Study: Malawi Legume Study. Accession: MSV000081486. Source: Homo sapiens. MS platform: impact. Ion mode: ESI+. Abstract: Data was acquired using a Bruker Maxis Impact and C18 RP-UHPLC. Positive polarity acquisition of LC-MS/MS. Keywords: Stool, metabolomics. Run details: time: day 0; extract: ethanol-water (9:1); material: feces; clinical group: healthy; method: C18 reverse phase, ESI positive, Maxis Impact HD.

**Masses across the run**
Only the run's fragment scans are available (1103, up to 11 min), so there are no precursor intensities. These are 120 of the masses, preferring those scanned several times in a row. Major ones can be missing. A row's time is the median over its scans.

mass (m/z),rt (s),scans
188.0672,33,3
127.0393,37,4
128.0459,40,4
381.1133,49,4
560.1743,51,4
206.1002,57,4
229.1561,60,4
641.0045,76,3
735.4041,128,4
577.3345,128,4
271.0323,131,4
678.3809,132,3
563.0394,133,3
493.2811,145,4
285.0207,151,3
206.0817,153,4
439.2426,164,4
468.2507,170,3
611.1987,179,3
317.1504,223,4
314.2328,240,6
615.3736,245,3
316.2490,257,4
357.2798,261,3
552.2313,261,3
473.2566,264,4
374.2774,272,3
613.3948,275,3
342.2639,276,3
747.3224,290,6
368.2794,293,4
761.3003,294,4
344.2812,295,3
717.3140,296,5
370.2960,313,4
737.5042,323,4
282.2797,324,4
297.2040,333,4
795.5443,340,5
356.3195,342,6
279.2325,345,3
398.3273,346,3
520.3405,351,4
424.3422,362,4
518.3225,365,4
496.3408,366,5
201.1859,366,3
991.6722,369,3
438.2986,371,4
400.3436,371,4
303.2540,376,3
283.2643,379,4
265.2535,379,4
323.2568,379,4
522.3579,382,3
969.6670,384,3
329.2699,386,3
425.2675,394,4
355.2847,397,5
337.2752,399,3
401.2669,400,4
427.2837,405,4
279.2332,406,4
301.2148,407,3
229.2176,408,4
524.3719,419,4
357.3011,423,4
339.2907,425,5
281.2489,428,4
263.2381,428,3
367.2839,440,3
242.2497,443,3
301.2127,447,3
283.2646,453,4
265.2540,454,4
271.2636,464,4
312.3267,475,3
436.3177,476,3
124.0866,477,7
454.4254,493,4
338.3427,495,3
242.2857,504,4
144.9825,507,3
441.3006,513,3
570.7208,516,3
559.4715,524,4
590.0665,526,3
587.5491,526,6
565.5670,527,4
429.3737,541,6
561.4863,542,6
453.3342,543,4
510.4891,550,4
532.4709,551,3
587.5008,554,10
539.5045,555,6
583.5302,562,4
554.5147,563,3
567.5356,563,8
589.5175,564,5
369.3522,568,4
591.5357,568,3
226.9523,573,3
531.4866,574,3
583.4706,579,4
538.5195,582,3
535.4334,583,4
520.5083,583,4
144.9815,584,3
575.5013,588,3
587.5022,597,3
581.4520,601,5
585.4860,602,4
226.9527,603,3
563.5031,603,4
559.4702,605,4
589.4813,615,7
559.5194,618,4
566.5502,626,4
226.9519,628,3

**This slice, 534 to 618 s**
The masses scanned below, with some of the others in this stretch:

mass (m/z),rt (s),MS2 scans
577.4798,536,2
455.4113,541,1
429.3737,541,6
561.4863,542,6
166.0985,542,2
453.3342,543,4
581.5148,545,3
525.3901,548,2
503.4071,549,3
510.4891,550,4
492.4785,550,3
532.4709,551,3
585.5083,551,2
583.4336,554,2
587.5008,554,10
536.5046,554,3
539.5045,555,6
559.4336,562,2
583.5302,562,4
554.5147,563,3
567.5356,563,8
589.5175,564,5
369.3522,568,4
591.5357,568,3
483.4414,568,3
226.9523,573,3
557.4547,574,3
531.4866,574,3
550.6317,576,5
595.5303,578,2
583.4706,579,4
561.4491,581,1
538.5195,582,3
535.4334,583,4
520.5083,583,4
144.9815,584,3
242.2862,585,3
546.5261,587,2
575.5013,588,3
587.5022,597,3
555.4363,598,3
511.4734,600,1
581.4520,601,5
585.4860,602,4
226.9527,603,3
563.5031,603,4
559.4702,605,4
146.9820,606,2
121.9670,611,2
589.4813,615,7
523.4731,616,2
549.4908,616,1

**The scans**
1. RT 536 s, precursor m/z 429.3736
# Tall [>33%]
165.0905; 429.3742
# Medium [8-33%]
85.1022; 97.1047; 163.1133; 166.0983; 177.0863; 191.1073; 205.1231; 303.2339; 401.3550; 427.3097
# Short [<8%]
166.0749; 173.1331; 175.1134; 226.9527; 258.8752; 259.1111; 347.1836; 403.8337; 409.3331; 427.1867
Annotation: The ion is C29H49O2+.

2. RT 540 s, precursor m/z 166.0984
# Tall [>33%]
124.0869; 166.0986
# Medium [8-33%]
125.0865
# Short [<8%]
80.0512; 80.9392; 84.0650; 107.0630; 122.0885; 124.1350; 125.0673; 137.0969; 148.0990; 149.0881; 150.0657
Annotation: Ion C8H12N3O+, likely [M+H]+ of C8H11N3O; structure open. Class: Organonitrogen compounds. A better scan would help confirm this.
Assigned peaks: m/z 124.0869 C6H10N3+ | m/z 150.0657 C7H8N3O+ | m/z 166.0986 C8H12N3O+ precursor

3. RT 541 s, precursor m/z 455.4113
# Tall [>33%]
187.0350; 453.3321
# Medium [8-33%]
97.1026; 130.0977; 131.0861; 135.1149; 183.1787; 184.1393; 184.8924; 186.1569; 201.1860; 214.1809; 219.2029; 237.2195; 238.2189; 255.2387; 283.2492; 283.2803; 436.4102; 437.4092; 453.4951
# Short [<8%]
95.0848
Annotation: Best ion formula, uncertain: C28H55O4+. Much of the strong signal is not assigned to this ion.

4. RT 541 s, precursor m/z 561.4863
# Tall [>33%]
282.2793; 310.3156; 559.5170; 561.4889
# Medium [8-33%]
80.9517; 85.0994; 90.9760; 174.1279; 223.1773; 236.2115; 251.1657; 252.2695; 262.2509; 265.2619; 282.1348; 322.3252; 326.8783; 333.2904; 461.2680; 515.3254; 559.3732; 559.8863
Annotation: Best ion formula, uncertain: C36H65O4+. A better scan would help confirm this. Much of the strong signal is not assigned to this ion.

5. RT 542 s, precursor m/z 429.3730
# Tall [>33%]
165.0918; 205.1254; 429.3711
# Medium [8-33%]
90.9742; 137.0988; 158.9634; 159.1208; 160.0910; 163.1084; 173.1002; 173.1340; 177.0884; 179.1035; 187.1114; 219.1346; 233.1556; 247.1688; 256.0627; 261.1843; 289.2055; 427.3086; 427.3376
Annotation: Best ion formula, uncertain: C29H49O2+.

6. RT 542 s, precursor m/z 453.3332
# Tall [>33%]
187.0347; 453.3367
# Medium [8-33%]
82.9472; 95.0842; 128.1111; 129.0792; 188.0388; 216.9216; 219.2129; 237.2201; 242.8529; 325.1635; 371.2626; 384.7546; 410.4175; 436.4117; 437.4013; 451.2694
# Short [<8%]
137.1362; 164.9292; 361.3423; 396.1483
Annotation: Best ion formula, uncertain: C28H46NaO3+. A better scan would help confirm this.

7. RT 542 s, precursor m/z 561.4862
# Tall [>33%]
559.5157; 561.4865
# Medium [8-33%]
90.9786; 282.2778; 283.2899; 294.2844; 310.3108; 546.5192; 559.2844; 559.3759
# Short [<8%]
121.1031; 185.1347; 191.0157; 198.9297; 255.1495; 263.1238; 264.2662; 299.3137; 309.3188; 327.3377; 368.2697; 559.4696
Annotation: Best ion formula, uncertain: C36H65O4+. A better scan would help confirm this.

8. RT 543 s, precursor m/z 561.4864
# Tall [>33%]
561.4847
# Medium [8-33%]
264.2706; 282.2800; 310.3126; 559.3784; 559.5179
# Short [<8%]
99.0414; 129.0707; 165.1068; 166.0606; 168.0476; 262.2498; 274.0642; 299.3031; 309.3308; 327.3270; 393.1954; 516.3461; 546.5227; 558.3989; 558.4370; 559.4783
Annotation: Best ion formula, uncertain: C34H66NaO4+. Another ion of the same compound would help confirm this.

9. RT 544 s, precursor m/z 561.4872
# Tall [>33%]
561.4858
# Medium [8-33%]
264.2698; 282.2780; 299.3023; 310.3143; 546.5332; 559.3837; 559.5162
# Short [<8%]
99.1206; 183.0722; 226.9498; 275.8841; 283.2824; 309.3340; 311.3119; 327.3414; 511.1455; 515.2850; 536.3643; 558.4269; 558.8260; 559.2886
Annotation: Best ion formula, uncertain: C34H66NaO4+. Another ion of the same compound would help confirm this.

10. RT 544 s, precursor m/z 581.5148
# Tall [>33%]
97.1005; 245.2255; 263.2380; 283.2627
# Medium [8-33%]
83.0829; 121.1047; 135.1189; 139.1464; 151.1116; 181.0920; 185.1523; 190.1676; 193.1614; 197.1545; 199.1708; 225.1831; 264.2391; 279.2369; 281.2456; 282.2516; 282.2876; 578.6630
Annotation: Ion C36H69O5+, likely [M+H]+ of C36H68O5; structure open.

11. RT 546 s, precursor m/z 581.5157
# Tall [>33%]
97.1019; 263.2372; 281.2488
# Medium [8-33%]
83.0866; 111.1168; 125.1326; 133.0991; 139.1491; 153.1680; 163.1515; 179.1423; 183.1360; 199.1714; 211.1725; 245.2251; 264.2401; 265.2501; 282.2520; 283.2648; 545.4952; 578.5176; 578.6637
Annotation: [M+H]+ of C36H68O5; a weak lead is 12-[(Z,12R)-12-hydroxyoctadec-9-enoyl]oxyoctadecanoic acid, CCCCCCC(O)CC=CCCCCCCCC(=O)OC(CCCCCC)CCCCCCCCCCC(=O)O or something close to it.
Assigned peaks: m/z 83.0866 C6H11+ | m/z 97.1019 C7H13+ | m/z 111.1168 C8H15+ | m/z 125.1326 C9H17+ | m/z 139.1491 C10H19+ | m/z 199.1714 C12H23O2+ | m/z 263.2372 C18H31O+ | m/z 281.2488 C18H33O2+ | m/z 283.2648 C18H35O2+ | m/z 545.4952 C36H65O3+
Chance of each structure for C36H68O5 [M+H]+: 12-[(Z,12R)-12-hydroxyoctadec-9-enoyl]oxyoctadecanoic acid, CCCCCCC(O)CC=CCCCCCCCC(=O)OC(CCCCCC)CCCCCCCCCCC(=O)O (0.11) | [(Z,12R)-12-hydroxyoctadec-9-enoyl] 12-hydroxyoctadecanoate, CCCCCCC(O)CC=CCCCCCCCC(=O)OC(=O)CCCCCCCCCCC(O)CCCCCC (0.04) | none of these (0.85)

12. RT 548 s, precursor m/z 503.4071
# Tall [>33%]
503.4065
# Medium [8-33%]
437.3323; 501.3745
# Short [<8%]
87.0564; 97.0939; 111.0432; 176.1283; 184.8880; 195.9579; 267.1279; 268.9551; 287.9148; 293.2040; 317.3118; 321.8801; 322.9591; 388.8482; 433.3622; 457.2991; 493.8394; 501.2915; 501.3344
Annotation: The ion is C30H56NaO4+. Another ion of the same compound would help confirm this.

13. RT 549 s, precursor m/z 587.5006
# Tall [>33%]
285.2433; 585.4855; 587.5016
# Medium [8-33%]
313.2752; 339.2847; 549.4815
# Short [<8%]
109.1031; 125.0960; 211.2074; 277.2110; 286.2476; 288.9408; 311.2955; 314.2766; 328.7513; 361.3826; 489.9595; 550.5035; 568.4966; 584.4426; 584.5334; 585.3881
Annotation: Best ion formula, uncertain: C36H68NaO4+. A better scan would help confirm this.

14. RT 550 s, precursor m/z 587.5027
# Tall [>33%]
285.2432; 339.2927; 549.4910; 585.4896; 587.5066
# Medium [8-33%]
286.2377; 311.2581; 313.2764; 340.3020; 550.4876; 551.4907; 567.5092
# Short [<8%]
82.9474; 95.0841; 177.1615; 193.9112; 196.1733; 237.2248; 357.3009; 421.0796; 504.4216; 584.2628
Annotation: Ion C36H68NaO4+, likely [M+Na]+ of C36H68O4; structure open. A better scan would help confirm this.
Assigned peaks: m/z 285.2432 C17H33O3+ | m/z 313.2764 C19H37O3+ | m/z 339.2927 C21H39O3+ | m/z 357.3009 C21H41O4+ | m/z 587.5066 C36H68NaO4+ precursor
Chance of each structure for C36H68O4 [M+Na]+: 19-[(Z)-hexadec-9-enoyl]oxyicosanoic acid, CCCCCCC=CCCCCCCCC(=O)OC(C)CCCCCCCCCCCCCCCCCC(=O)O (0.05) | CCCCCCC=CCCCCCCCC(=O)OCCOC(=O)CCCCCCCCCCCCCCCCC (in silico) (0.04) | 7-[(Z)-hexadec-9-enoyl]oxyicosanoic acid, CCCCCCC=CCCCCCCCC(=O)OC(CCCCCCCCCCCCC)CCCCCC(=O)O (0.03) | 5-[(Z)-hexadec-9-enoyl]oxyicosanoic acid, CCCCCCC=CCCCCCCCC(=O)OC(CCCCCCCCCCCCCCC)CCCC(=O)O (0.03) | 6-[(Z)-hexadec-9-enoyl]oxyicosanoic acid, CCCCCCC=CCCCCCCCC(=O)OC(CCCCCCCCCCCCCC)CCCCC(=O)O (0.03) | none of these (0.82)

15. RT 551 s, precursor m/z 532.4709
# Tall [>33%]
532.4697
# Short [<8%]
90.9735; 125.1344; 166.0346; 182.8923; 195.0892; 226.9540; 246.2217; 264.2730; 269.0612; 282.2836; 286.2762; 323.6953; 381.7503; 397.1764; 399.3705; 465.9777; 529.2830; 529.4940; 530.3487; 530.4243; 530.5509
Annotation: The ion is C32H63NNaO3+. Another ion of the same compound would help confirm this.

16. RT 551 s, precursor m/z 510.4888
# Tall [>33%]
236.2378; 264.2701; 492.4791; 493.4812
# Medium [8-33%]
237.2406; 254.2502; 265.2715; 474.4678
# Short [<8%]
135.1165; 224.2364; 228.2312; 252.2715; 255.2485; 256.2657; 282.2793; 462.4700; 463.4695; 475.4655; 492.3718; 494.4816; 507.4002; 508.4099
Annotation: Lipid: Cer 32:1;O2 (C32H63NO3, [M+H]+).
Assigned peaks: m/z 236.2378 C16H30N+ | m/z 254.2502 C16H32NO+ | m/z 264.2701 C18H34N+ | m/z 282.2793 C18H36NO+ | m/z 474.4678 C32H60NO+ | m/z 492.4791 C32H62NO2+

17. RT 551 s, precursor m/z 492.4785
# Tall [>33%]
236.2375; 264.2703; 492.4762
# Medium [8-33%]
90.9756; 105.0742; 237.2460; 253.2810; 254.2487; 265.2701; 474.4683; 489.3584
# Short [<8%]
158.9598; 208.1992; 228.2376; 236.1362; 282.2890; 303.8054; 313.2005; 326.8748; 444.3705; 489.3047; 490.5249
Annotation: Comes out with scan 16, and together they fit one molecule, C32H63NO3, as [M+H]+ there and [M+H-H2O]+ here. That would make the ion C32H62NO2+.

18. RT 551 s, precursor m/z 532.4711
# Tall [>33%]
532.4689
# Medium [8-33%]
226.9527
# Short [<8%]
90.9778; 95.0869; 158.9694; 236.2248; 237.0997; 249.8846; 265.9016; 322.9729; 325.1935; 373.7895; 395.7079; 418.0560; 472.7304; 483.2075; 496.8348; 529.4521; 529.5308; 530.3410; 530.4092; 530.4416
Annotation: Elutes with scan 16, and together they fit one molecule, C32H63NO3, as [M+H]+ there and [M+Na]+ here. That would make the ion C32H63NNaO3+.

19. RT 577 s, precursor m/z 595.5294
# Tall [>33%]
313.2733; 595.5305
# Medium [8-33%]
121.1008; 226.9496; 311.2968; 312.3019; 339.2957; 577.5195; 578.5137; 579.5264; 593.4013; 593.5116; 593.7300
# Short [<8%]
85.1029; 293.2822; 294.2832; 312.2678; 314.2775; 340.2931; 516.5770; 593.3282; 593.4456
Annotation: Best ion formula, uncertain: C37H71O5+.
Assigned peaks: m/z 121.1008 C9H13+ | m/z 311.2968 C20H39O2+ | m/z 313.2733 C19H37O3+ | m/z 577.5195 C37H69O4+ | m/z 595.5305 C37H71O5+ precursor

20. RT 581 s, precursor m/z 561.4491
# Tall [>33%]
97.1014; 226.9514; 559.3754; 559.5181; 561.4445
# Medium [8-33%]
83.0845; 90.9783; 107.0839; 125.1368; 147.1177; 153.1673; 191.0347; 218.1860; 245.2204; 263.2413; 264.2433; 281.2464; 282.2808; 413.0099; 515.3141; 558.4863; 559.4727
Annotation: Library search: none. Formula: undetermined. Small ions: 147.1177 C11H15+, 97.1014 C7H13+.

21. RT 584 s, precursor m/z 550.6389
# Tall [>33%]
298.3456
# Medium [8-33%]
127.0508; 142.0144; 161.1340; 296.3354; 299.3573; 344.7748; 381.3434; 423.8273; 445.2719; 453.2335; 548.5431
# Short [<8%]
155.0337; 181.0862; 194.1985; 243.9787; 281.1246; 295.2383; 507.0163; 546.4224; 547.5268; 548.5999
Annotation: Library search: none. Formula: undetermined. Small ions: 161.1340 C12H17+, 142.0144 C5H4NO4+.

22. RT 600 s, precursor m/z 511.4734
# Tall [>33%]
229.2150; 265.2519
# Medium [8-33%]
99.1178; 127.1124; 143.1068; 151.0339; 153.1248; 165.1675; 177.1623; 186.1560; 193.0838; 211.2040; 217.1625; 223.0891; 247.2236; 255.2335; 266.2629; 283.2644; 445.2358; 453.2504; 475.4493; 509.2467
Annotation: Best ion formula, uncertain: C32H63O4+.
Assigned peaks: m/z 99.1178 C7H15+ | m/z 127.1124 C8H15O+ | m/z 143.1068 C8H15O2+ | m/z 255.2335 C16H31O2+ | m/z 265.2519 C18H33O+ | m/z 283.2644 C18H35O2+

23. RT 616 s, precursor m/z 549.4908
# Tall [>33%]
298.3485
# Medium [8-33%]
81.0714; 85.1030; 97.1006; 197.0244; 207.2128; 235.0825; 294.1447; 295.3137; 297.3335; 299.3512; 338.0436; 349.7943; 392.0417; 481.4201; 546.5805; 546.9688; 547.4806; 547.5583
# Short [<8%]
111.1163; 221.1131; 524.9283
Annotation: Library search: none. Formula: undetermined. Small ions: 111.1163 C8H15+, 97.1006 C7H13+, 81.0714 C6H9+.

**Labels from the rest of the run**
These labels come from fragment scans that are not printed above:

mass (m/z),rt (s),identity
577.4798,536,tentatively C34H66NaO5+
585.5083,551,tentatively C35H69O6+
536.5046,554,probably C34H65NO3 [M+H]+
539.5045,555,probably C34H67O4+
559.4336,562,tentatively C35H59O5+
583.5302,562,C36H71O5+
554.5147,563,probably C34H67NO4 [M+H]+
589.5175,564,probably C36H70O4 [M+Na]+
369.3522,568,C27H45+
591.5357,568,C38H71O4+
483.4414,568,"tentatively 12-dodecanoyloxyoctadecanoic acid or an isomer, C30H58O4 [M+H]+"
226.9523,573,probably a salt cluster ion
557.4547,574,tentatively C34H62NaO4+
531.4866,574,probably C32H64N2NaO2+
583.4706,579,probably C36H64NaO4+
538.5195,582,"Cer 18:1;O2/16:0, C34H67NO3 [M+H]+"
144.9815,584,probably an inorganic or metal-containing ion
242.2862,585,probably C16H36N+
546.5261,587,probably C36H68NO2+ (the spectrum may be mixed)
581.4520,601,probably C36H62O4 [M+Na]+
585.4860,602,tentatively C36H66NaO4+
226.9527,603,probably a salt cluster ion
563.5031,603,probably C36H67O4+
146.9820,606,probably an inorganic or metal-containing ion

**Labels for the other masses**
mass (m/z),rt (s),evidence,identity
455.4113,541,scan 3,tentatively C28H55O4+ (the spectrum may be mixed)
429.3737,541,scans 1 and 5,probably C29H49O2+
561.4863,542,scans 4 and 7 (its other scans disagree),tentatively C36H65O4+ (the spectrum may be mixed)
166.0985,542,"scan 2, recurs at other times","probably C8H11N3O [M+H]+ (perhaps background, or a peak's tail)"
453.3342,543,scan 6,tentatively C28H46NaO3+
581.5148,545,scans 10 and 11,"tentatively 12-[(Z,12R)-12-hydroxyoctadec-9-enoyl]oxyoctadecanoic acid or an isomer, C36H68O5 [M+H]+"
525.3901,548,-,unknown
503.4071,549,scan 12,probably C30H56NaO4+
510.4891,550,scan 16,"Cer 32:1;O2, C32H63NO3 [M+H]+"
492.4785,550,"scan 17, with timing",probably [M+H-H2O]+ of the molecule that gives 510.4891 (Cer 32:1;O2)
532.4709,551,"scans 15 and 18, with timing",probably [M+Na]+ of the molecule that gives 510.4891 (Cer 32:1;O2)
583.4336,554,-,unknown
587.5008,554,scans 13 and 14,probably C36H68O4 [M+Na]+
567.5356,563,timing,probably [M+H]+ of the molecule that gives 589.5175 (C36H70O4)
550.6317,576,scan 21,unknown
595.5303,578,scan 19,tentatively C37H71O5+
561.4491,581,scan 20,unknown
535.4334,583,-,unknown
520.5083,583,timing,probably [M+H-H2O]+ of the molecule that gives 538.5195 (Cer 18:1;O2/16:0)
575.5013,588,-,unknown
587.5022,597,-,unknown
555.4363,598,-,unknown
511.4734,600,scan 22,tentatively C32H63O4+
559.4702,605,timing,probably [M+H]+ of the molecule that gives 581.4520 (C36H62O4)
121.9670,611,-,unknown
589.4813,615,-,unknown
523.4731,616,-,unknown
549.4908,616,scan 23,unknown

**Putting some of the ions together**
- At 550 s, 3 masses probably come from one molecule, Cer 32:1;O2 (C32H63NO3): 510.4891 [M+H]+, 532.4709 [M+Na]+ and 492.4785 [M+H-H2O]+.
- At 564 s, 2 masses probably come from one molecule, C36H70O4: 589.5175 [M+Na]+ and 567.5356 [M+H]+.
- At 582 s, 2 masses probably come from one molecule, Cer 18:1;O2/16:0 (C34H67NO3): 538.5195 [M+H]+ and 520.5083 [M+H-H2O]+.
- At 601 s, 2 masses probably come from one molecule, C36H62O4: 581.4520 [M+Na]+ and 559.4702 [M+H]+.